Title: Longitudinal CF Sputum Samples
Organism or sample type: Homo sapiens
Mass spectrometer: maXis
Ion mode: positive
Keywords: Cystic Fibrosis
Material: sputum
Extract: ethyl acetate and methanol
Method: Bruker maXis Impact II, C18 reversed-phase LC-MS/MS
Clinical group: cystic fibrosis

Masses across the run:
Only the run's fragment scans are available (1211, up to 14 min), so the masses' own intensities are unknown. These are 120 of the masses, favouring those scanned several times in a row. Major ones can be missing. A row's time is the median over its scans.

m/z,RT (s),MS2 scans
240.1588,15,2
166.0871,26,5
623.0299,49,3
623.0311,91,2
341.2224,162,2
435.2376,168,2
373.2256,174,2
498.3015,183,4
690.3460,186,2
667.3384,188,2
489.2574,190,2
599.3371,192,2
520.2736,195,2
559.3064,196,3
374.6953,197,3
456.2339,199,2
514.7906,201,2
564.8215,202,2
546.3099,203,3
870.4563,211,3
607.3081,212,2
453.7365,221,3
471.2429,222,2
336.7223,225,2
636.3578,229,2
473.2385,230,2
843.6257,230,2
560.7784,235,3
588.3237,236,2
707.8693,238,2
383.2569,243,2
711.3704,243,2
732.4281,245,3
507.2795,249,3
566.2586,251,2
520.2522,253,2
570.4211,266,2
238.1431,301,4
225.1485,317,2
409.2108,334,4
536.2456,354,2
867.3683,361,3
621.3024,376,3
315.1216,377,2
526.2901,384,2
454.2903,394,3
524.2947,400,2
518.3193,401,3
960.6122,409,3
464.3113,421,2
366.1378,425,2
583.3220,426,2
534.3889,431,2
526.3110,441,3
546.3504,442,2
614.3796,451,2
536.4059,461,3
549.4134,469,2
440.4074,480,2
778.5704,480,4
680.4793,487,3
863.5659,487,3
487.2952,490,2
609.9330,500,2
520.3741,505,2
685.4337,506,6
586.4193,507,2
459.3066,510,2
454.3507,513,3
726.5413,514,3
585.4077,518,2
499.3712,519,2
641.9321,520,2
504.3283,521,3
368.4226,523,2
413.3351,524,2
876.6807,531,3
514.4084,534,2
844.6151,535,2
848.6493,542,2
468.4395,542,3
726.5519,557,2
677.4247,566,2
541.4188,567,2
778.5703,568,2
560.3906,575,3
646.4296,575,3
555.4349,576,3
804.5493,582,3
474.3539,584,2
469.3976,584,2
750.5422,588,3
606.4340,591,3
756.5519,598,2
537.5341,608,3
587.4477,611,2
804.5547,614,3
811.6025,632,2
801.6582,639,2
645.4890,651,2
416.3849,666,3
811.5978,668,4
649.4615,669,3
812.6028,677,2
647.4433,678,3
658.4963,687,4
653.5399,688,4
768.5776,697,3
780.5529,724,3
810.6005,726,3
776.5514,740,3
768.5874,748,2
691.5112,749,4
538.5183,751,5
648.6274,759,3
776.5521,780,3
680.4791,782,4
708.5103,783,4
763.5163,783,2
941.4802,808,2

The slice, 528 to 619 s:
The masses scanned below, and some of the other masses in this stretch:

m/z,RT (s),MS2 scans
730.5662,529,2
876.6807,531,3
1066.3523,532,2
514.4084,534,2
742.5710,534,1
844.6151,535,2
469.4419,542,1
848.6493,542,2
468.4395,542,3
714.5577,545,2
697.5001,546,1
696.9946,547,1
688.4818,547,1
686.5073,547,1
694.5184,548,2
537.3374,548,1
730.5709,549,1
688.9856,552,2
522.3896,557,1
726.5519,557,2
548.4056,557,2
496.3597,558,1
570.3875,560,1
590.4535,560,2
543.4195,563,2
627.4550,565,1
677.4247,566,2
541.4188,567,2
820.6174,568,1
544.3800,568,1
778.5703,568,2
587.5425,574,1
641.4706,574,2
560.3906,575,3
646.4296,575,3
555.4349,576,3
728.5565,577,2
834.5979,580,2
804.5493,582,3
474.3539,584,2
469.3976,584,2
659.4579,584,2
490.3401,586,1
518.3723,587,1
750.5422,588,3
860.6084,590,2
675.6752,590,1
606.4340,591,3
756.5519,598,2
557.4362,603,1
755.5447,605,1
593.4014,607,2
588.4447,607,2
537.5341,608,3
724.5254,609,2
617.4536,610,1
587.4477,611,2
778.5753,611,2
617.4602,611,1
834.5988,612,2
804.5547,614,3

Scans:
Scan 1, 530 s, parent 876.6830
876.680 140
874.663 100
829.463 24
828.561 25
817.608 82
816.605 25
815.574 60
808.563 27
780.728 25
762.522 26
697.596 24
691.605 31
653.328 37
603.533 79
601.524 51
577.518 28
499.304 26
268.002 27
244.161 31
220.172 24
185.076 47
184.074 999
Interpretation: Probably PC O-44:6, C52H94NO7P, as [M+H]+. A better scan would help confirm this. Estimated probability 0.78.
Annotated peaks: 184.074 = C5H15NO4P+; 601.524 = C39H69O4+; 817.608 = C49H86O7P+ (C3H9N lost); 876.680 = C52H95NO7P+ precursor

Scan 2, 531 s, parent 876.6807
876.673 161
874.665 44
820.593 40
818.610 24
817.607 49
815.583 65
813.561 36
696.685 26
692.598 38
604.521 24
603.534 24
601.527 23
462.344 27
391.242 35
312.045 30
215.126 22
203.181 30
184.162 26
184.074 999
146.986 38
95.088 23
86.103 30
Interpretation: Probably PC O-44:6, C52H94NO7P, as [M+H]+. Estimated probability 0.75.
Annotated peaks: 184.074 = C5H15NO4P+; 817.607 = C49H86O7P+ (C3H9N lost)

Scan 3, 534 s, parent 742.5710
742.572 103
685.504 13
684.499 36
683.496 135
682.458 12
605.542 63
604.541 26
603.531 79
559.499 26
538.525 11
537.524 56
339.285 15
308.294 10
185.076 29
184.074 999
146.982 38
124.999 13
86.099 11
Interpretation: Probably PC O-34:3, C42H80NO7P, as [M+H]+. Estimated probability 0.77.
Annotated peaks: 184.074 = C5H15NO4P+; 537.524 = C35H69O3+; 742.572 = C42H81NO7P+ precursor

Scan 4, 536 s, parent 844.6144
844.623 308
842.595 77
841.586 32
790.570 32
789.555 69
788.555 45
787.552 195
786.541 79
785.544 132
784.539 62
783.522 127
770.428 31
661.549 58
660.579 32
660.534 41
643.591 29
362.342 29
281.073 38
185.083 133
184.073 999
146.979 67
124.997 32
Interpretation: Best ion formula, uncertain: C48H88NNaO7P+. Estimated probability 0.52.
Annotated peaks: 185.083 = C9H13O4+; 785.544 = C45H79NaO7P+ (C3H9N lost); 786.541 = C44H78NNaO7P+ (C4H10 lost); 844.623 = C48H88NNaO7P+ precursor

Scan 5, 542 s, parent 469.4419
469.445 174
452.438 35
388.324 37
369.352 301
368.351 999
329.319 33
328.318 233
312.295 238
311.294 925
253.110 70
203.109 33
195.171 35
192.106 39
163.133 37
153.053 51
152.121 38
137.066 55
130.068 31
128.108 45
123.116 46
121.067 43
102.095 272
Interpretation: Best ion formula, uncertain: C29H58NO3+. What was isolated is the M+1 isotope of that ion. Estimated probability 0.73.

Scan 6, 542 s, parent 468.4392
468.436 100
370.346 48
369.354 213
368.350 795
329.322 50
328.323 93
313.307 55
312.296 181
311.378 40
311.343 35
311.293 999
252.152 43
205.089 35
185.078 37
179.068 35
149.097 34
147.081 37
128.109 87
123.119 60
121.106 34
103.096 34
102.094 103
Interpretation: The ion is C29H58NO3+. A better scan would help confirm this.

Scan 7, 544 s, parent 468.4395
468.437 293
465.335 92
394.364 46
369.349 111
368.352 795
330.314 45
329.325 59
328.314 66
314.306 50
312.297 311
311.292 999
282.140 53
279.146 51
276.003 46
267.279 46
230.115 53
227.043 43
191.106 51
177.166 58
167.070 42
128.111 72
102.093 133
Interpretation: The ion is C29H58NO3+. A better scan would help confirm this.

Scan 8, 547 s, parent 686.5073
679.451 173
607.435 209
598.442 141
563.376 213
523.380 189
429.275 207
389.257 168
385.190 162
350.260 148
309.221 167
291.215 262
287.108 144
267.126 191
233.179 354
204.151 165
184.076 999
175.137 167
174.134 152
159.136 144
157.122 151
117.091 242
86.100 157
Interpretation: Best ion formula, uncertain: C36H74NNaO7P+. Another ion of the same compound would help confirm this. Estimated probability 0.88.
Annotated peaks: 117.091 = C6H13O2+; 157.122 = C9H17O2+; 184.076 = C12H10NO+; 429.275 = C21H43NaO5P+; 523.380 = C27H56O7P+

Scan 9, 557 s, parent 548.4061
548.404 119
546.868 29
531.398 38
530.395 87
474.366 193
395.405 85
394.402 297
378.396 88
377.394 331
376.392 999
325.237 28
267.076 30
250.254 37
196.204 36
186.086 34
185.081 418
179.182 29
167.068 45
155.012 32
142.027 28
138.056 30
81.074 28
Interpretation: Probably LPE O-24:2, C29H58NO6P, as [M+H]+. Estimated probability 0.77.
Annotated peaks: 376.392 = C26H50N+; 394.402 = C26H52NO+; 530.395 = C29H57NO5P+ (H2O lost); 548.404 = C29H59NO6P+ precursor

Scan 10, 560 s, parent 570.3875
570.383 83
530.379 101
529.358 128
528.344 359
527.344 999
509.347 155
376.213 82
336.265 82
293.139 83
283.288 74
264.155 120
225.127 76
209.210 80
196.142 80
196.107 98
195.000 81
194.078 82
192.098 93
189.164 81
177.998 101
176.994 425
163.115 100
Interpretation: Elutes with scan 9, and the two masses fit one molecule, C29H58NO6P, as [M+H]+ there and [M+Na]+ here. A weak lead: LPE O-24:2, C29H58NO6P, [M+Na]+. A better scan would help confirm this. Estimated probability 0.63.
Annotated peaks: 189.164 = C14H21+; 194.078 = C8H13NNaO3+; 527.344 = C27H53NaO6P+ (C2H5N lost); 528.344 = C26H52NNaO6P+ (C3H6 lost)

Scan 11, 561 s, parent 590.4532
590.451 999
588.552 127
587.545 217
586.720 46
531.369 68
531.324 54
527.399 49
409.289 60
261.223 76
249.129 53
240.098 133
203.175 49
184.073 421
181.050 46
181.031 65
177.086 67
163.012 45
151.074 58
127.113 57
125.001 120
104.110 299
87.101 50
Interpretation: A weak lead: LPC O-24:2, C32H64NO6P, [M+H]+.

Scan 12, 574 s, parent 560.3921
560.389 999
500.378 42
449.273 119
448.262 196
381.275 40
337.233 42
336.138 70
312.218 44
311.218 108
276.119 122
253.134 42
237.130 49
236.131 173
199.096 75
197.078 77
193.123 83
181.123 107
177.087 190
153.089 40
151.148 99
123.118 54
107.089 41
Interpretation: Ion C31H55NNaO6+, likely [M+Na]+ of C31H55NO6; structure open. A better scan would help confirm this. Estimated probability 0.75.
Annotated peaks: 123.118 = C9H15+; 151.148 = C11H19+; 153.089 = C7H14NaO2+; 181.123 = C11H17O2+; 193.123 = C12H17O2+; 197.078 = C8H14NaO4+; 311.218 = C16H32NaO4+; 312.218 = C17H30NO4+; 337.233 = C18H34NaO4+; 381.275 = C24H38NaO2+; 500.378 = C31H50NO4+; 560.389 = C31H55NNaO6+ precursor

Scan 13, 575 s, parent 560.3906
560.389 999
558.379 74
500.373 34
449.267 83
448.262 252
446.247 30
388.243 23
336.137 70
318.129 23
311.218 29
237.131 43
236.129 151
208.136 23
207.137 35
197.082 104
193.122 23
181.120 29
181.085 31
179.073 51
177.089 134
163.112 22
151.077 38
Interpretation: Ion C31H55NNaO6+, likely [M+Na]+ of C31H55NO6; structure open. A better scan would help confirm this. Estimated probability 0.77.
Annotated peaks: 151.077 = C9H11O2+; 163.112 = C11H15O+; 177.089 = C9H14NaO2+; 181.120 = C9H18NaO2+; 197.082 = C10H13O4+; 207.137 = C11H20NaO2+; 236.129 = C13H18NO3+; 311.218 = C16H32NaO4+; 500.373 = C29H51NNaO4+ (C2H4O2 lost); 560.389 = C31H55NNaO6+ precursor

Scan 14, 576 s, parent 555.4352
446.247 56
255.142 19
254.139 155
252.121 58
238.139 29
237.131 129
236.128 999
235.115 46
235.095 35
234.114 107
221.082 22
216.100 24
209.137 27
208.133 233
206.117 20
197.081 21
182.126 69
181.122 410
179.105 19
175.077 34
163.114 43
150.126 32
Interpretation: Elutes with scan 12, and the two masses fit one molecule, C31H55NO6, as [M+Na]+ there and [M+NH4]+ here. So this ion is probably C31H59N2O6+.
Annotated peaks: 181.122 = C11H17O2+; 208.133 = C12H18NO2+; 234.114 = C13H16NO3+; 236.128 = C13H18NO3+; 254.139 = C13H20NO4+

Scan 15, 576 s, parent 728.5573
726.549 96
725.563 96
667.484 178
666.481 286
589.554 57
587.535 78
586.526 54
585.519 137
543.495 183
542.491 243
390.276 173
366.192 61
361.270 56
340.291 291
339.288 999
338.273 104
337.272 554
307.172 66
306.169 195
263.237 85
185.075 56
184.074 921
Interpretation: Best ion formula, uncertain: C41H79NO7P+. Estimated probability 0.80.
Annotated peaks: 184.074 = C5H15NO4P+; 263.237 = C18H31O+; 306.169 = C17H24NO4+; 337.272 = C21H37O3+; 339.288 = C21H39O3+; 390.276 = C20H41NO4P+; 589.554 = C39H73O3+

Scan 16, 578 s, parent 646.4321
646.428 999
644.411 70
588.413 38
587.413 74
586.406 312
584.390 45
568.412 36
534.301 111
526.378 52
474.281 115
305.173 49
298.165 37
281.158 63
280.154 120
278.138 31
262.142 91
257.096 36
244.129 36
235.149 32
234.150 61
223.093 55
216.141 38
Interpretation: Best ion formula, uncertain: C35H61NNaO8+. Estimated probability 0.69.
Annotated peaks: 223.093 = C10H16NaO4+; 234.150 = C14H20NO2+; 235.149 = C18H19+; 262.142 = C13H21NNaO3+; 281.158 = C12H25O7+; 305.173 = C16H26NaO4+; 474.281 = C25H41NNaO6+; 526.378 = C29H52NO7+; 534.301 = C27H45NNaO8+; 584.390 = C33H55NNaO6+ (C2H6O2 lost); 586.406 = C33H57NNaO6+ (C2H4O2 lost); 646.428 = C35H61NNaO8+ precursor

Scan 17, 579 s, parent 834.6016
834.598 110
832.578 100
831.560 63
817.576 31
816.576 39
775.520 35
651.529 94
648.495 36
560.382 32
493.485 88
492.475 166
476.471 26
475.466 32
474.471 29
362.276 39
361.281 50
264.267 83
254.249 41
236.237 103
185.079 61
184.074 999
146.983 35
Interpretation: Ion C48H85NO8P+, likely [M+H]+ of C48H84NO8P; structure open. Estimated probability 0.87. Class: Glycerophospholipids. A better scan would help confirm this.
Annotated peaks: 184.074 = C5H15NO4P+; 236.237 = C16H30N+; 254.249 = C16H32NO+; 264.267 = C18H34N+; 834.598 = C48H85NO8P+ precursor

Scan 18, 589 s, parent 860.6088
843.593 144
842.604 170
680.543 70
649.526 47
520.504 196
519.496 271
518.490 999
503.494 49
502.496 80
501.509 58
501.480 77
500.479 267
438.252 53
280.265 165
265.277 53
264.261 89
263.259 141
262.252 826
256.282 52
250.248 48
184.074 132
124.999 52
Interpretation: The ion is C46H86NO13+.

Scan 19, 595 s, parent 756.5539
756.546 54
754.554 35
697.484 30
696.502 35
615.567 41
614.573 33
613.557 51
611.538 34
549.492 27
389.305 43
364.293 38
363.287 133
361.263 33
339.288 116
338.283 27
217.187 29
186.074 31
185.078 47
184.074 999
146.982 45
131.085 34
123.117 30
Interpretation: Ion C42H79NO8P+, likely [M+H]+ of C42H78NO8P; structure open. Estimated probability 0.75. Class: Glycerophospholipids.
Annotated peaks: 184.074 = C5H15NO4P+; 339.288 = C21H39O3+; 389.305 = C25H41O3+; 613.557 = C41H73O3+

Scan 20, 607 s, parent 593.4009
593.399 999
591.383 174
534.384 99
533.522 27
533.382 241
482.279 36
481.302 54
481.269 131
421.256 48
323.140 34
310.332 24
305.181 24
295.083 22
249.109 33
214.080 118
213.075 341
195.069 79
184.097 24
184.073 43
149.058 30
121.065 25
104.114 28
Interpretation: Best ion formula, uncertain: C32H58NaO8+. A better scan would help confirm this.

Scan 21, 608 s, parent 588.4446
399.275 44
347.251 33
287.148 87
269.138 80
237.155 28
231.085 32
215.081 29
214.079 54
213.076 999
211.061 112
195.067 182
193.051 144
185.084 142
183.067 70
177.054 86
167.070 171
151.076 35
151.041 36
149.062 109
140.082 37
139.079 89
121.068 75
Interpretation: Ion C32H62NO8+, likely [M+NH4]+ of C32H58O8; structure open. Estimated probability 0.85. Class: Carboxylic acids and derivatives.
Annotated peaks: 167.070 = C9H11O3+; 177.054 = C10H9O3+; 183.067 = C9H11O4+; 193.051 = C10H9O4+; 195.067 = C10H11O4+; 211.061 = C10H11O5+; 213.076 = C10H13O5+; 269.138 = C14H21O5+; 287.148 = C14H23O6+; 399.275 = C22H39O6+
Structure candidates for C32H58O8 [M+NH4]+, most likely first: tris(2-ethylhexyl) 2-acetyloxypropane-1,2,3-tricarboxylate, CCCCC(CC)COC(=O)CC(CC(=O)OCC(CC)CCCC)(OC(C)=O)C(=O)OCC(CC)CCCC, p=0.27; something else, p=0.73

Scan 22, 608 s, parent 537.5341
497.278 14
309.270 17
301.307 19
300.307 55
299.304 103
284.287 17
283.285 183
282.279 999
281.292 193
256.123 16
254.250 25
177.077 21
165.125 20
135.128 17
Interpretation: Tentatively N-[2-(hexadecanoylamino)ethyl]hexadecanamide, CCCCCCCCCCCCCCCC(=O)NCCNC(=O)CCCCCCCCCCCCCCC or a related isomer (C34H68N2O2, [M+H]+). Estimated probability 0.59. Class: Fatty Acyls. A better scan would help confirm this.
Annotated peaks: 282.279 = C18H36NO+

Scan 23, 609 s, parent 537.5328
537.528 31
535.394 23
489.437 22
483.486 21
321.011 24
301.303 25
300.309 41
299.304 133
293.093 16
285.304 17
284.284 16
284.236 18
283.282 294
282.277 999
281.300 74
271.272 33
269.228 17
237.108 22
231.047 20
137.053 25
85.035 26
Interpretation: Tentatively N-[2-(hexadecanoylamino)ethyl]hexadecanamide, CCCCCCCCCCCCCCCC(=O)NCCNC(=O)CCCCCCCCCCCCCCC or a related isomer (C34H68N2O2, [M+H]+). Estimated probability 0.58. Class: Fatty Acyls. A better scan would help confirm this.
Annotated peaks: 282.277 = C18H36NO+; 299.304 = C18H39N2O+

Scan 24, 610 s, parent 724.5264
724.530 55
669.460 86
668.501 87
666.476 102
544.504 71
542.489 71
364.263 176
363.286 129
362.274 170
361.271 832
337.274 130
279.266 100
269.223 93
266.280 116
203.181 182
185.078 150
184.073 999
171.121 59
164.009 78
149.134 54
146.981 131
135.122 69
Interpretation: The ion is C41H75NO7P+. A better scan would help confirm this.

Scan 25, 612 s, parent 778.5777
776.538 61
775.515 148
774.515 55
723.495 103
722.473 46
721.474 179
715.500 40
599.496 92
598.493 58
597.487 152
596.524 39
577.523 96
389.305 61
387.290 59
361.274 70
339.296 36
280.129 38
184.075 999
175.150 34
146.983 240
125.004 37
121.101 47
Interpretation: Ion C45H81NO7P+, likely [M+H]+ of C45H80NO7P; structure open. Estimated probability 0.73. Class: Glycerophospholipids. A better scan would help confirm this.
Annotated peaks: 121.101 = C9H13+; 361.274 = C23H37O3+; 387.290 = C25H39O3+; 389.305 = C25H41O3+

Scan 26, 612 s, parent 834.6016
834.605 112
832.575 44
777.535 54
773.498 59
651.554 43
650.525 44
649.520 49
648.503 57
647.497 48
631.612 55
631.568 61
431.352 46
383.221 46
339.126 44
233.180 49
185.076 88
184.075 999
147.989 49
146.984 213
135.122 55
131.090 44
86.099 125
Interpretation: Probably PC 40:6, C48H84NO8P, as [M+H]+. Estimated probability 0.87.
Annotated peaks: 146.984 = C4H4O4P+; 431.352 = C28H47O3+; 631.568 = C41H75O4+; 648.503 = C35H71NO7P+; 650.525 = C39H73NO4P+; 834.605 = C48H85NO8P+ precursor

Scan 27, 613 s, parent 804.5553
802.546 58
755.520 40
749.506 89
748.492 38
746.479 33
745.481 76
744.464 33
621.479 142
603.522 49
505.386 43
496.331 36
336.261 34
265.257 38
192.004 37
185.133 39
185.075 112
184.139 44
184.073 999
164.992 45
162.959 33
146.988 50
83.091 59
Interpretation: Ion C46H79NO8P+, likely [M+H]+ of C46H78NO8P; structure open. Estimated probability 0.75. Class: Glycerophospholipids.
Annotated peaks: 184.073 = C5H15NO4P+; 505.386 = C31H53O5+; 745.481 = C43H70O8P+ (C3H9N lost)

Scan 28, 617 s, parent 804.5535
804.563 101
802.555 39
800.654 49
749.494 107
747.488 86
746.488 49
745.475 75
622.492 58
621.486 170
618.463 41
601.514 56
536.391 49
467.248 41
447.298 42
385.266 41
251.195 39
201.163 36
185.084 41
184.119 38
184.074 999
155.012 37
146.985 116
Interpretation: Ion C46H79NO8P+, likely [M+H]+ of C46H78NO8P; structure open. Estimated probability 0.83. Class: Glycerophospholipids.
Annotated peaks: 146.985 = C4H4O4P+; 184.074 = C5H15NO4P+; 536.391 = C31H55NO4P+; 622.492 = C37H69NO4P+; 804.563 = C46H79NO8P+ precursor

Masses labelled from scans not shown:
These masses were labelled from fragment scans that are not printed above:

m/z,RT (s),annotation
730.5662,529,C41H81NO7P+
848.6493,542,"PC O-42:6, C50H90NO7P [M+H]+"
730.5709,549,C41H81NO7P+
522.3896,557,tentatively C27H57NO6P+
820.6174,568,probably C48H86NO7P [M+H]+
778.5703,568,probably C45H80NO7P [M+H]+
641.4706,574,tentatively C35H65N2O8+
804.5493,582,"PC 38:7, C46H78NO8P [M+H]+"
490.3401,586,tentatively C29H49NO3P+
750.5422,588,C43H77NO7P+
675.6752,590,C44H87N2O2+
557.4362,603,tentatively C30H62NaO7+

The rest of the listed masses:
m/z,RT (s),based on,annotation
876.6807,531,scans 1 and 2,"likely PC O-44:6, C52H94NO7P [M+H]+"
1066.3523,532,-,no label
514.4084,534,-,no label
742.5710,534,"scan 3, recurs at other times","likely PC O-34:3, C42H80NO7P [M+H]+ (perhaps background, or a peak's tail)"
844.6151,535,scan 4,tentatively C48H88NNaO7P+
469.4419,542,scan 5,perhaps an isotope peak of C29H58NO3+
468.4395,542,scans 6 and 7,probably C29H58NO3+
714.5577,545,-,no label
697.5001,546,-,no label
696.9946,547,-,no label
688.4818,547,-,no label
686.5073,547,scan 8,tentatively C36H74NNaO7P+
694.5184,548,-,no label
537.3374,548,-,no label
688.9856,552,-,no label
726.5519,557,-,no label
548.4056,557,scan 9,"likely LPE O-24:2, C29H58NO6P [M+H]+"
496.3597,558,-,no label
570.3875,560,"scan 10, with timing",probably [M+Na]+ of the molecule that gives 548.4056 (likely LPE O-24:2)
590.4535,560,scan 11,"tentatively LPC O-24:2, C32H64NO6P [M+H]+"
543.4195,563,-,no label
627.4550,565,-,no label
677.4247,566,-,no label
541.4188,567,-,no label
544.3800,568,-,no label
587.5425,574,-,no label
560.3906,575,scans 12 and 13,probably C31H55NO6 [M+Na]+
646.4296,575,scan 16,tentatively C35H61NNaO8+
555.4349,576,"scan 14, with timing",probably [M+NH4]+ of the molecule that gives 560.3906 (C31H55NO6)
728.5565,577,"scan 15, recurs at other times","tentatively C41H79NO7P+ (perhaps background, or a peak's tail)"
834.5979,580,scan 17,probably C48H84NO8P [M+H]+
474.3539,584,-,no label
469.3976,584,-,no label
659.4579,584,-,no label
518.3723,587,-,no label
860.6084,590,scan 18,probably C46H86NO13+
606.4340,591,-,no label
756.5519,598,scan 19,probably C42H78NO8P [M+H]+
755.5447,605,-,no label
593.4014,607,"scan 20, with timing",probably [M+Na]+ of the molecule that gives 588.4447 (C32H58O8)
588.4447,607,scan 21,probably C32H58O8 [M+NH4]+
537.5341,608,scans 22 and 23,"tentatively N-[2-(hexadecanoylamino)ethyl]hexadecanamide or an isomer, C34H68N2O2 [M+H]+, usually a lab contaminant"
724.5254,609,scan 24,probably C41H75NO7P+
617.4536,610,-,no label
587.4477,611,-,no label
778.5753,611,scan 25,probably C45H80NO7P [M+H]+
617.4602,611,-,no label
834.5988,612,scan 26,"likely PC 40:6, C48H84NO8P [M+H]+"
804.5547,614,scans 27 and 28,probably C46H78NO8P [M+H]+

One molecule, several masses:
- At 557 s, 2 masses probably come from one molecule, likely LPE O-24:2 (C29H58NO6P): 548.4056 [M+H]+ and 570.3875 [M+Na]+.
- At 575 s, 2 masses probably come from one molecule, C31H55NO6: 560.3906 [M+Na]+ and 555.4349 [M+NH4]+.
- At 607 s, 2 masses probably come from one molecule, C32H58O8: 588.4447 [M+NH4]+ and 593.4014 [M+Na]+.